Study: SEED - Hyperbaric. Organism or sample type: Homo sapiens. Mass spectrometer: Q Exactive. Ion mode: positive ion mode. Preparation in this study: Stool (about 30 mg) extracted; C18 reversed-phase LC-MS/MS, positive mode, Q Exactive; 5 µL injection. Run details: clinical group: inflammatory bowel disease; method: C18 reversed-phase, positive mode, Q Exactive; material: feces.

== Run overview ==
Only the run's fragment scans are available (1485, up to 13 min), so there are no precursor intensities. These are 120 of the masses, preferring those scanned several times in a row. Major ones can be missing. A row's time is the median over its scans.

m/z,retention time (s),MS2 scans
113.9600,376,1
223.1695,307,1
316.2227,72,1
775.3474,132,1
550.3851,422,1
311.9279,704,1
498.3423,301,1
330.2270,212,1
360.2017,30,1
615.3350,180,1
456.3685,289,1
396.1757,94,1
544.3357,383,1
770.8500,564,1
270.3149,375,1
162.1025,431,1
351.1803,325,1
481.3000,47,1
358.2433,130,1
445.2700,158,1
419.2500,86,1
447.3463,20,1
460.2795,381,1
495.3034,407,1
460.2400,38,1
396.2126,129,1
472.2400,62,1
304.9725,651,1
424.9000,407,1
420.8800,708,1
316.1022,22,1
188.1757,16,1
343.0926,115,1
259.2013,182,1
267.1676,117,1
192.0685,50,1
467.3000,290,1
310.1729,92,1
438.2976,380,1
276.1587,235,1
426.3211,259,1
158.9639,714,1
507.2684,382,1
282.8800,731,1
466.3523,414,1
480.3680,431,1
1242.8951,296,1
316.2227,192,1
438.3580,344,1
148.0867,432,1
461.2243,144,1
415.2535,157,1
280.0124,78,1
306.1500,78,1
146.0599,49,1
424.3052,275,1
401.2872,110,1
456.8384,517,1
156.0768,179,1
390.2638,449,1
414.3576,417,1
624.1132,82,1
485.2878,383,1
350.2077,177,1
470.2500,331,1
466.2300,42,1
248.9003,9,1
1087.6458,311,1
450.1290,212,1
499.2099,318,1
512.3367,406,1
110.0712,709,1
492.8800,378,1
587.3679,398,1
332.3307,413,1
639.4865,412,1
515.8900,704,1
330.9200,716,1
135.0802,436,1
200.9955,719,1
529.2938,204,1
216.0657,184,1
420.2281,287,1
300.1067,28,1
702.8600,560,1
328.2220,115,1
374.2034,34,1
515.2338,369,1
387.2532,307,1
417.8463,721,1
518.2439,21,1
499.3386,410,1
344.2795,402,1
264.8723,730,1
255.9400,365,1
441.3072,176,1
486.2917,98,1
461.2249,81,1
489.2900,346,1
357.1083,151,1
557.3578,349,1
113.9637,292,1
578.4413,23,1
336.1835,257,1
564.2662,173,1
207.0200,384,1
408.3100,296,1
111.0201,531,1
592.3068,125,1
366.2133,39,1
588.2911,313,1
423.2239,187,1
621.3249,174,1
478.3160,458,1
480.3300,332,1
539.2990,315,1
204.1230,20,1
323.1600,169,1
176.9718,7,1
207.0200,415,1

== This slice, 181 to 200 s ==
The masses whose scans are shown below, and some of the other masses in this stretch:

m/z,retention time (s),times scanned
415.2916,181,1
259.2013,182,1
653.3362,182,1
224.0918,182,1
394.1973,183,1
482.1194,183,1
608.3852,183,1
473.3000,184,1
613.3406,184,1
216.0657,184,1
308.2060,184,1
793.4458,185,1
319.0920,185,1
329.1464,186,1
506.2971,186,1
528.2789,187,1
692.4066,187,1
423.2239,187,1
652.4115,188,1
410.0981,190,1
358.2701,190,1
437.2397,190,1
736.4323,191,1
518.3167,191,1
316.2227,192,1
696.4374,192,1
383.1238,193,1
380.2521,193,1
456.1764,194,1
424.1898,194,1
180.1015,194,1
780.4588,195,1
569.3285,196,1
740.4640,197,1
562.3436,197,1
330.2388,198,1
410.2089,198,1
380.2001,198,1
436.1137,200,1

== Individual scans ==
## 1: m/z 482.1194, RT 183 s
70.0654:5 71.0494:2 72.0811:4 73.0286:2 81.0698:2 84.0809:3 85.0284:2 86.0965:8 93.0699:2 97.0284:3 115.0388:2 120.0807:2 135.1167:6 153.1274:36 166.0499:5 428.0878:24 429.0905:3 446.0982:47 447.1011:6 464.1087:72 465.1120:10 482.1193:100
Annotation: Tentative formulas, best first: C23H20N3O9+ 0.57. Under C23H20N3O9+: fragments: 464.1087 C23H18N3O8+, 446.0982 C23H16N3O7+, 428.0878 C23H14N3O6+, 166.0499 C8H8NO3+, 84.0809 C5H10N+, 72.0811 C4H10N+, 70.0654 C4H8N+. Losses from the precursor: H2O to 464.1087, 2 H2O to 446.0982, 3 H2O to 428.0878.

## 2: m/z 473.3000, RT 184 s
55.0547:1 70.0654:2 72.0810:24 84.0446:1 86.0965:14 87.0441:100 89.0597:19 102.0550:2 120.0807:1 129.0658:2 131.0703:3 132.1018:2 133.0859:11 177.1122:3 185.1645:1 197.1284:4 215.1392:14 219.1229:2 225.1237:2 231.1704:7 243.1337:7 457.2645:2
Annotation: Small ions: 133.0859 C6H13O3+, 89.0597 C4H9O2+, 87.0441 C4H7O2+, 86.0965 C5H12N+, 72.0810 C4H10N+.

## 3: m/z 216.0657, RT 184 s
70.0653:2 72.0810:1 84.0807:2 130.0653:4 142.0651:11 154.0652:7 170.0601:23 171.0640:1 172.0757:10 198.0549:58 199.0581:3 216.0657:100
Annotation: C12H10NO3+; most likely C12H9NO3 as [M+H]+. No structure assigned.
Assigned peaks: 130.0653 = C9H8N+ (C3H2O3 lost); 142.0651 = C10H8N+ (C2H2O3 lost); 154.0652 = C11H8N+ (CH2O3 lost); 170.0601 = C11H8NO+ (CH2O2 lost); 172.0757 = C11H10NO+ (CO2 lost); 198.0549 = C12H8NO2+ (H2O lost); 216.0657 = C12H10NO3+ (precursor)

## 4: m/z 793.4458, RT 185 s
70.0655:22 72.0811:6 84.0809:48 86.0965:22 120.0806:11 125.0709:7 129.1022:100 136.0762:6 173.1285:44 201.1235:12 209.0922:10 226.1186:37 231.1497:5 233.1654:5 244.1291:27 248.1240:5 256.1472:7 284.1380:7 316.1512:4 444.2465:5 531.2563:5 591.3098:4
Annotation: C37H61N8O11+; most likely C37H60N8O11 as [M+H]+. No structure assigned.
Assigned peaks: 70.0655 = C4H8N+; 72.0811 = C4H10N+; 84.0809 = C5H10N+; 86.0965 = C5H12N+; 120.0806 = C8H10N+; 125.0709 = C6H9N2O+; 129.1022 = C6H13N2O+; 136.0762 = C8H10NO+; 173.1285 = C8H17N2O2+; 201.1235 = C9H17N2O3+; 209.0922 = C10H13N2O3+; 226.1186 = C10H16N3O3+; 231.1497 = C14H19N2O+; 233.1654 = C14H21N2O+; 244.1291 = C10H18N3O4+; 248.1240 = C9H18N3O5+; 444.2465 = C19H34N5O7+; 591.3098 = C23H43N8O10+

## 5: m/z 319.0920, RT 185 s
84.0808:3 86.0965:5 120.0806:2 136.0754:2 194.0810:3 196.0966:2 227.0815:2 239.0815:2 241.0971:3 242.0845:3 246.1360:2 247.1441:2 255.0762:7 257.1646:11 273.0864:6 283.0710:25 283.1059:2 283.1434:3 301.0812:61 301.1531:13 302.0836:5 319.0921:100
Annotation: C15H15N2O6+; most likely C15H14N2O6 as [M+H]+. No structure assigned.
Assigned peaks: 84.0808 = C5H10N+; 194.0810 = C10H12NO3+ (C5H3NO3 lost); 241.0971 = C14H13N2O2+ (CH2O4 lost); 255.0762 = C14H11N2O3+ (CH2O2 + H2O lost); 273.0864 = C14H13N2O4+ (CH2O2 lost); 283.0710 = C15H11N2O4+ (2 H2O lost); 301.0812 = C15H13N2O5+ (H2O lost); 319.0921 = C15H15N2O6+ (precursor)

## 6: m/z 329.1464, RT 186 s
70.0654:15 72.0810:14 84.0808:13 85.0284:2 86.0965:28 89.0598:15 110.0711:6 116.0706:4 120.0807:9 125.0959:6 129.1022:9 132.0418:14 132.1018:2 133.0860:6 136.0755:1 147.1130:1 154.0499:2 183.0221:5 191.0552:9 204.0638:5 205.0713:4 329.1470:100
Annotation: Small ions: 154.0499 C7H8NO3+, 147.1130 C6H15N2O2+, 133.0860 C6H13O3+, 132.1018 C6H14NO2+, 129.1022 C6H13N2O+, 120.0807 C8H10N+, 116.0706 C5H10NO2+, 110.0711 C5H8N3+, 89.0598 C4H9O2+, 86.0965 C5H12N+, 85.0284 C4H5O2+, 84.0808 C5H10N+, 72.0810 C4H10N+, 70.0654 C4H8N+.

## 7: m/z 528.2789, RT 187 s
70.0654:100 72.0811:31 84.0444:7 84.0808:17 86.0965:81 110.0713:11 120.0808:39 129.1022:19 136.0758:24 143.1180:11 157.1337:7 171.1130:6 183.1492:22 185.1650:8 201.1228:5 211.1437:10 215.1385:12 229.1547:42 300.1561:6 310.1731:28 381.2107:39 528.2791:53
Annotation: C25H39N5NaO6+; most likely C25H39N5O6 as [M+Na]+. No structure assigned. Another ion of the same compound would help confirm this.
Assigned peaks: 70.0654 = C4H8N+; 72.0811 = C4H10N+; 84.0444 = C4H6NO+; 84.0808 = C5H10N+; 86.0965 = C5H12N+; 110.0713 = C5H8N3+; 120.0808 = C8H10N+; 129.1022 = C6H13N2O+; 136.0758 = C8H10NO+; 143.1180 = C7H15N2O+; 157.1337 = C8H17N2O+; 171.1130 = C8H15N2O2+; 183.1492 = C10H19N2O+; 185.1650 = C10H21N2O+; 201.1228 = C9H17N2O3+; 211.1437 = C11H19N2O2+; 215.1385 = C10H19N2O3+; 229.1547 = C11H21N2O3+; 381.2107 = C16H30N4NaO5+ (C9H9NO lost); 528.2791 = C25H39N5NaO6+ (precursor)

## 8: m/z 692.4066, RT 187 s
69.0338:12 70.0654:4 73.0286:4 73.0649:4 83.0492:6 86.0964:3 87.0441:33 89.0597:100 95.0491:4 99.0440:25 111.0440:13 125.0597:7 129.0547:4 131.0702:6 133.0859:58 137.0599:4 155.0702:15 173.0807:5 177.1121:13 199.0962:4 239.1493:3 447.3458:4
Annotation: C30H62NO16+; most likely C30H58O16 as [M+NH4]+. No structure assigned.
Assigned peaks: 69.0338 = C4H5O+; 73.0286 = C3H5O2+; 83.0492 = C5H7O+; 87.0441 = C4H7O2+; 89.0597 = C4H9O2+; 99.0440 = C5H7O2+; 111.0440 = C6H7O2+; 125.0597 = C7H9O2+; 131.0702 = C6H11O3+; 133.0859 = C6H13O3+; 155.0702 = C8H11O3+; 173.0807 = C8H13O4+; 177.1121 = C8H17O4+

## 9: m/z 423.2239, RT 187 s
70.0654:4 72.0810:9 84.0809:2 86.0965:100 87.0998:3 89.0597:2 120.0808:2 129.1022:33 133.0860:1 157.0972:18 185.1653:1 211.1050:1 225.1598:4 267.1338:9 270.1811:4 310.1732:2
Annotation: Tentative composition C20H31N4O6+. The call may need more than this one scan.
Assigned peaks: 70.0654 = C4H8N+; 72.0810 = C4H10N+; 86.0965 = C5H12N+; 129.1022 = C6H13N2O+; 157.0972 = C7H13N2O2+; 225.1598 = C12H21N2O2+ (C8H10N2O4 lost); 267.1338 = C13H19N2O4+ (C7H12N2O2 lost)
Structure candidates for C20H30N4O6 [M+H]+, most likely first: Glu-Lys-Phe, NCCCCC(NC(=O)C(N)CCC(=O)O)C(=O)NC(Cc1ccccc1)C(=O)O: 46%; something else: 54%

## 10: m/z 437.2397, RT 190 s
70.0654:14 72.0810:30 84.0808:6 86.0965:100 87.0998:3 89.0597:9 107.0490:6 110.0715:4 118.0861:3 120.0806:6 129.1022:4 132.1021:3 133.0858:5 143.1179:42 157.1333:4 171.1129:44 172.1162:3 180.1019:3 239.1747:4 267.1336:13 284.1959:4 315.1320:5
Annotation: Tentative formulas, best first: C21H33N4O6+ 0.22. Small ions: 171.1129 C8H15N2O2+, 143.1179 C7H15N2O+, 120.0806 C8H10N+, 107.0490 C7H7O+, 89.0597 C4H9O2+, 86.0965 C5H12N+, 84.0808 C5H10N+, 72.0810 C4H10N+, 70.0654 C4H8N+.

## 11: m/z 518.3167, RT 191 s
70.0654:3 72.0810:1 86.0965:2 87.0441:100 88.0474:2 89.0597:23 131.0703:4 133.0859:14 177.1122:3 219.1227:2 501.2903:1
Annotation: Level 3: related to the [M+NH4]+ ion of undecaethylene glycol, OCCOCCOCCOCCOCCOCCOCCOCCOCCOCCOCCO, with -H2 (-2.0157 Da). (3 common, 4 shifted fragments) Likely C22H44O12, observed as [M+NH4]+. Treat the relationship as a lead only.
Assigned peaks: 87.0441 = C4H7O2+; 89.0597 = C4H9O2+; 131.0703 = C6H11O3+; 133.0859 = C6H13O3+; 177.1122 = C8H17O4+; 219.1227 = C10H19O5+; 501.2903 = C22H45O12+ (NH3 lost)

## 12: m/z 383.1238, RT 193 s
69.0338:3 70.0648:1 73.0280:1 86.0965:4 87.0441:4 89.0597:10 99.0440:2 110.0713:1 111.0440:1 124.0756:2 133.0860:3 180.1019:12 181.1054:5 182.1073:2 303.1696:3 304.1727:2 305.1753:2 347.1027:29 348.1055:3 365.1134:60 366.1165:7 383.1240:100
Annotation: Tentative composition C20H19N2O6+.
Assigned peaks: 69.0338 = C4H5O+; 87.0441 = C4H7O2+; 89.0597 = C4H9O2+; 180.1019 = C10H14NO2+; 347.1027 = C20H15N2O4+ (2 H2O lost); 365.1134 = C20H17N2O5+ (H2O lost); 383.1240 = C20H19N2O6+ (precursor)

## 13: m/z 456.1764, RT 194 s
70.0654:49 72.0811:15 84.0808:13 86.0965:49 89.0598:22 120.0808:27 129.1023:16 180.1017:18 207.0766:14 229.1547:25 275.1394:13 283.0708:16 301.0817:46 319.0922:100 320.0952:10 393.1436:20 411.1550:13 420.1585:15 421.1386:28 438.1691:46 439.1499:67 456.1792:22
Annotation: The ion is C23H26N3O7+.
Assigned peaks: 70.0654 = C4H8N+; 72.0811 = C4H10N+; 84.0808 = C5H10N+; 86.0965 = C5H12N+; 89.0598 = C4H9O2+; 120.0808 = C8H10N+; 129.1023 = C6H13N2O+; 180.1017 = C10H14NO2+; 207.0766 = C10H11N2O3+; 275.1394 = C15H19N2O3+ (C8H7NO4 lost); 283.0708 = C15H11N2O4+ (C8H15NO3 lost); 301.0817 = C15H13N2O5+ (C8H13NO2 lost); 319.0922 = C15H15N2O6+ (C8H11NO lost); 393.1436 = C22H21N2O5+ (CH5NO2 lost); 411.1550 = C22H23N2O6+ (CH3NO lost); 421.1386 = C23H21N2O6+ (H2O + NH3 lost); 439.1499 = C23H23N2O7+ (NH3 lost); 456.1792 = C23H26N3O7+ (precursor)

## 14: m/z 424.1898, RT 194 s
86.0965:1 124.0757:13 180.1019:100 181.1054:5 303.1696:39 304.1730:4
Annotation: Tentative formulas, best first: C20H30N3O5S+ 0.68. The first would be C20H29N3O5S as [M+H]+. Under C20H30N3O5S+: peaks explained: 303.1696 C17H23N2O3+, 180.1019 C10H14NO2+, 124.0757 C7H10NO+.

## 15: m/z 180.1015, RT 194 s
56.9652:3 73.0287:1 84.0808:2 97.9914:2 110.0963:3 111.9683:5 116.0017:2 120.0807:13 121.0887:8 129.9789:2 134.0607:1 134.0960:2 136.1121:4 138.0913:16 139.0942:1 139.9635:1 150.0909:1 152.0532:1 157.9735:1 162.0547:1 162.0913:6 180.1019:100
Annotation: The ion is C10H14NO2+. Possibly formed in the source.
Assigned peaks: 73.0287 = C3H5O2+ (C7H9N lost); 84.0808 = C5H10N+ (C5H4O2 lost); 110.0963 = C7H12N+ (C3H2O2 lost); 120.0807 = C8H10N+ (C2H4O2 lost); 121.0887 = C8H11N+•; 134.0960 = C9H12N+ (CH2O2 lost); 136.1121 = C9H14N+ (CO2 lost); 138.0913 = C8H12NO+ (C2H2O lost); 162.0913 = C10H12NO+ (H2O lost); 180.1019 = C10H14NO2+ (precursor)

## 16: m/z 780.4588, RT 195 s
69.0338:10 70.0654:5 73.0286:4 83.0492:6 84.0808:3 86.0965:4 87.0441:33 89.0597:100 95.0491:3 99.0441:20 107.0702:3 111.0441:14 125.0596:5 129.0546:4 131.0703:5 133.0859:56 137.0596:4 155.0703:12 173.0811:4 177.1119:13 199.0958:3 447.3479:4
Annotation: Small ions: 155.0703 C8H11O3+, 133.0859 C6H13O3+, 131.0703 C6H11O3+, 125.0596 C7H9O2+, 111.0441 C6H7O2+, 99.0441 C5H7O2+, 89.0597 C4H9O2+, 87.0441 C4H7O2+, 83.0492 C5H7O+, 69.0338 C4H5O+.

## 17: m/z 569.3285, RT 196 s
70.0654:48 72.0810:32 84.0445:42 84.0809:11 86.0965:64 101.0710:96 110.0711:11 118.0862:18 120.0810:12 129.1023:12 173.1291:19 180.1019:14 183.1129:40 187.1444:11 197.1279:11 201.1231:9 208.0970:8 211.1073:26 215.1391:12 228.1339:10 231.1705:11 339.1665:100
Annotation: C26H45N6O8+; most likely C26H44N6O8 as [M+H]+. No structure assigned. Class: Polypeptides.
Assigned peaks: 70.0654 = C4H8N+; 72.0810 = C4H10N+; 84.0445 = C4H6NO+; 84.0809 = C5H10N+; 86.0965 = C5H12N+; 101.0710 = C4H9N2O+; 110.0711 = C5H8N3+; 118.0862 = C5H12NO2+; 120.0810 = C8H10N+; 129.1023 = C6H13N2O+; 173.1291 = C8H17N2O2+; 180.1019 = C10H14NO2+; 183.1129 = C9H15N2O2+; 187.1444 = C9H19N2O2+; 197.1279 = C10H17N2O2+; 201.1231 = C9H17N2O3+; 208.0970 = C11H14NO3+; 211.1073 = C10H15N2O3+; 215.1391 = C10H19N2O3+; 228.1339 = C10H18N3O3+; 231.1705 = C11H23N2O3+; 339.1665 = C15H23N4O5+
Structure candidates for C26H44N6O8 [M+H]+, most likely first: CCC(C)C(NC(=O)C(CCC(N)=O)NC(=O)C(NC(=O)C1CCC(=O)N1)C(C)C)C(=O)NC(C(=O)O)C(C)C (in silico): 6%; CC(C)CC(NC(=O)C(CCC(N)=O)NC(=O)C(NC(=O)C1CCC(=O)N1)C(C)C)C(=O)NC(C(=O)O)C(C)C (in silico): 5%; something else: 89%

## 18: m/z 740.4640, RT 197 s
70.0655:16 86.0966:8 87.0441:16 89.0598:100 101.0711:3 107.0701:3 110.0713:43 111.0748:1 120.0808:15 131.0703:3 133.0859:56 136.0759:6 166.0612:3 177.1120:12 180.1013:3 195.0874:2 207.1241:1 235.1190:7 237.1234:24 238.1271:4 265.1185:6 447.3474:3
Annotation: [M+NH4]+ of C32H66O17; best candidate, uncertain: HO-PEG16-OH, OCCOCCOCCOCCOCCOCCOCCOCCOCCOCCOCCOCCOCCOCCOCCOCCO.
Assigned peaks: 87.0441 = C4H7O2+; 89.0598 = C4H9O2+; 133.0859 = C6H13O3+; 177.1120 = C8H17O4+
Structure candidates for C32H66O17 [M+NH4]+, most likely first: HO-PEG16-OH, OCCOCCOCCOCCOCCOCCOCCOCCOCCOCCOCCOCCOCCOCCOCCOCCO: 63%; something else: 37%

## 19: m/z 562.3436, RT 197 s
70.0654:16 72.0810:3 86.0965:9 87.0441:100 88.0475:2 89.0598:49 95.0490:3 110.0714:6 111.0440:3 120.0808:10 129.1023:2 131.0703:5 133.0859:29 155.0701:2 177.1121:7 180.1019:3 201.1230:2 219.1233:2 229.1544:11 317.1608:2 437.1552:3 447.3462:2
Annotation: C24H52NO13+; most likely C24H48O13 as [M+NH4]+. No structure assigned. Class: Organooxygen compounds.
Assigned peaks: 87.0441 = C4H7O2+; 89.0598 = C4H9O2+; 131.0703 = C6H11O3+; 133.0859 = C6H13O3+; 177.1121 = C8H17O4+
Structure candidates for C24H48O13 [M+NH4]+, most likely first: CC(=O)OCCOCCOCCOCCOCCOCCOCCOCCOCCOCCOCCO (in silico): 22%; something else: 78%

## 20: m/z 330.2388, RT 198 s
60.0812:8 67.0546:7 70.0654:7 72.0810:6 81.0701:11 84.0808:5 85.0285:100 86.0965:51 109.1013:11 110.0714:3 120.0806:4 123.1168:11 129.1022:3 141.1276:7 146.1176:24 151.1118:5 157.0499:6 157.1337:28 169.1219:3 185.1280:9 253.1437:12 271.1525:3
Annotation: C16H32N3O4+; most likely C16H31N3O4 as [M+H]+. No structure assigned. This scan alone may not settle the call.
Assigned peaks: 60.0812 = C3H10N+; 67.0546 = C5H7+; 70.0654 = C4H8N+; 72.0810 = C4H10N+; 81.0701 = C6H9+; 84.0808 = C5H10N+; 85.0285 = C4H5O2+; 86.0965 = C5H12N+; 109.1013 = C8H13+; 120.0806 = C8H10N+; 123.1168 = C9H15+; 141.1276 = C9H17O+ (C7H15N3O3 lost); 146.1176 = C7H16NO2+ (C9H16N2O2 lost); 151.1118 = C10H15O+ (C6H17N3O3 lost); 157.0499 = C7H9O4+ (C9H23N3 lost); 157.1337 = C8H17N2O+ (C8H15NO3 lost); 185.1280 = C9H17N2O2+ (C7H15NO2 lost)

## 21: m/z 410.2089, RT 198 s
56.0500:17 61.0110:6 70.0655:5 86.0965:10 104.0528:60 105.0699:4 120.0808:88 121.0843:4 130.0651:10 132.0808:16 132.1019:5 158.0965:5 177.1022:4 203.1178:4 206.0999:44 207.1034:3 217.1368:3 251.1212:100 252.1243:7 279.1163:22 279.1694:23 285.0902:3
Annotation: C20H32N3O4S+; most likely C20H31N3O4S as [M+H]+. No structure assigned. Class: Polypeptides.
Assigned peaks: 56.0500 = C3H6N+; 61.0110 = C2H5S+; 70.0655 = C4H8N+; 86.0965 = C5H12N+; 104.0528 = C4H10NS+; 105.0699 = C8H9+; 120.0808 = C8H10N+; 130.0651 = C9H8N+; 132.0808 = C9H10N+; 132.1019 = C6H14NO2+; 158.0965 = C11H12N+; 206.0999 = C12H16NS+; 251.1212 = C13H19N2OS+ (C7H13NO3 lost); 279.1163 = C14H19N2O2S+ (C6H13NO2 lost); 279.1694 = C15H23N2O3+ (C5H9NOS lost)

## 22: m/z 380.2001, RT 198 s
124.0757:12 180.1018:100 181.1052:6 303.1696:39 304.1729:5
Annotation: Tentative formulas, best first: C19H30N3O3S+ 0.67. The first would be C19H29N3O3S as [M+H]+. Under C19H30N3O3S+: peaks explained: 303.1696 C17H23N2O3+, 180.1018 C10H14NO2+, 124.0757 C7H10NO+.

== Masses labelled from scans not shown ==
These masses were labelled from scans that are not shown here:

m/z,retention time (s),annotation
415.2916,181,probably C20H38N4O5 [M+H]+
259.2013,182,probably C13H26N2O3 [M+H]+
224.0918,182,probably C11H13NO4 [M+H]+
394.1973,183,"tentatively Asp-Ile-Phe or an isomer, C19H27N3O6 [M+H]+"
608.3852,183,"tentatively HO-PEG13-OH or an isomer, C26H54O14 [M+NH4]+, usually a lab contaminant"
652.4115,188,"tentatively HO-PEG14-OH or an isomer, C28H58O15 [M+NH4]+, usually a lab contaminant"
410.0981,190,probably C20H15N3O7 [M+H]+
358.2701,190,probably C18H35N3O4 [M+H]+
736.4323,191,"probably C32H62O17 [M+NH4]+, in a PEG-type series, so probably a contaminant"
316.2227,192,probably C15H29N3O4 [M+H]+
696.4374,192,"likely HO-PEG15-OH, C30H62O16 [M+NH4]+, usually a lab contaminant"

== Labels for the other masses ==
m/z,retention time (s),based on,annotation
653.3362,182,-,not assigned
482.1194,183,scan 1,not assigned
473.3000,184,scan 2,not assigned
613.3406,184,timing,"probably [M+Na]+ of the molecule that gives 608.3852 (tentatively HO-PEG13-OH or an isomer), usually a lab contaminant"
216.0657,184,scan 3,probably C12H9NO3 [M+H]+
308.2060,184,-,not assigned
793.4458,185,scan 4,probably C37H60N8O11 [M+H]+
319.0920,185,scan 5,probably C15H14N2O6 [M+H]+
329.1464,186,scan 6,not assigned
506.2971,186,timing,probably [M+H]+ of the molecule that gives 528.2789 (C25H39N5O6)
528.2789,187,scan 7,probably C25H39N5O6 [M+Na]+
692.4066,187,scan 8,"probably C30H58O16 [M+NH4]+, in a PEG-type series, so probably a contaminant"
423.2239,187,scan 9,tentatively C20H31N4O6+
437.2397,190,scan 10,not assigned
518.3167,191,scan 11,probably C22H44O12 [M+NH4]+
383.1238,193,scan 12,tentatively C20H19N2O6+
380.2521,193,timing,probably [M+Na]+ of the molecule that gives 358.2701 (C18H35N3O4)
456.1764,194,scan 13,C23H26N3O7+
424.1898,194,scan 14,not assigned
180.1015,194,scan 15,C10H14NO2+
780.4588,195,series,"probably an ethoxylated polymer, in a series with steps of C2H4O"
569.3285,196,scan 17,probably C26H44N6O8 [M+H]+
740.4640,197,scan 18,"tentatively HO-PEG16-OH, C32H66O17 [M+NH4]+, usually a lab contaminant"
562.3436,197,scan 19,probably C24H48O13 [M+NH4]+
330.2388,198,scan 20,probably C16H31N3O4 [M+H]+
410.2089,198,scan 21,probably C20H31N3O4S [M+H]+
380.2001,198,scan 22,not assigned
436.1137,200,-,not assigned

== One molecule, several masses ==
- At 183 s, 2 masses probably come from one molecule, tentatively HO-PEG13-OH or an isomer (C26H54O14), usually a lab contaminant: 608.3852 [M+NH4]+ and 613.3406 [M+Na]+.
- At 187 s, 2 masses probably come from one molecule, C25H39N5O6: 528.2789 [M+Na]+ and 506.2971 [M+H]+.
- At 190 s, 2 masses probably come from one molecule, C18H35N3O4: 358.2701 [M+H]+ and 380.2521 [M+Na]+.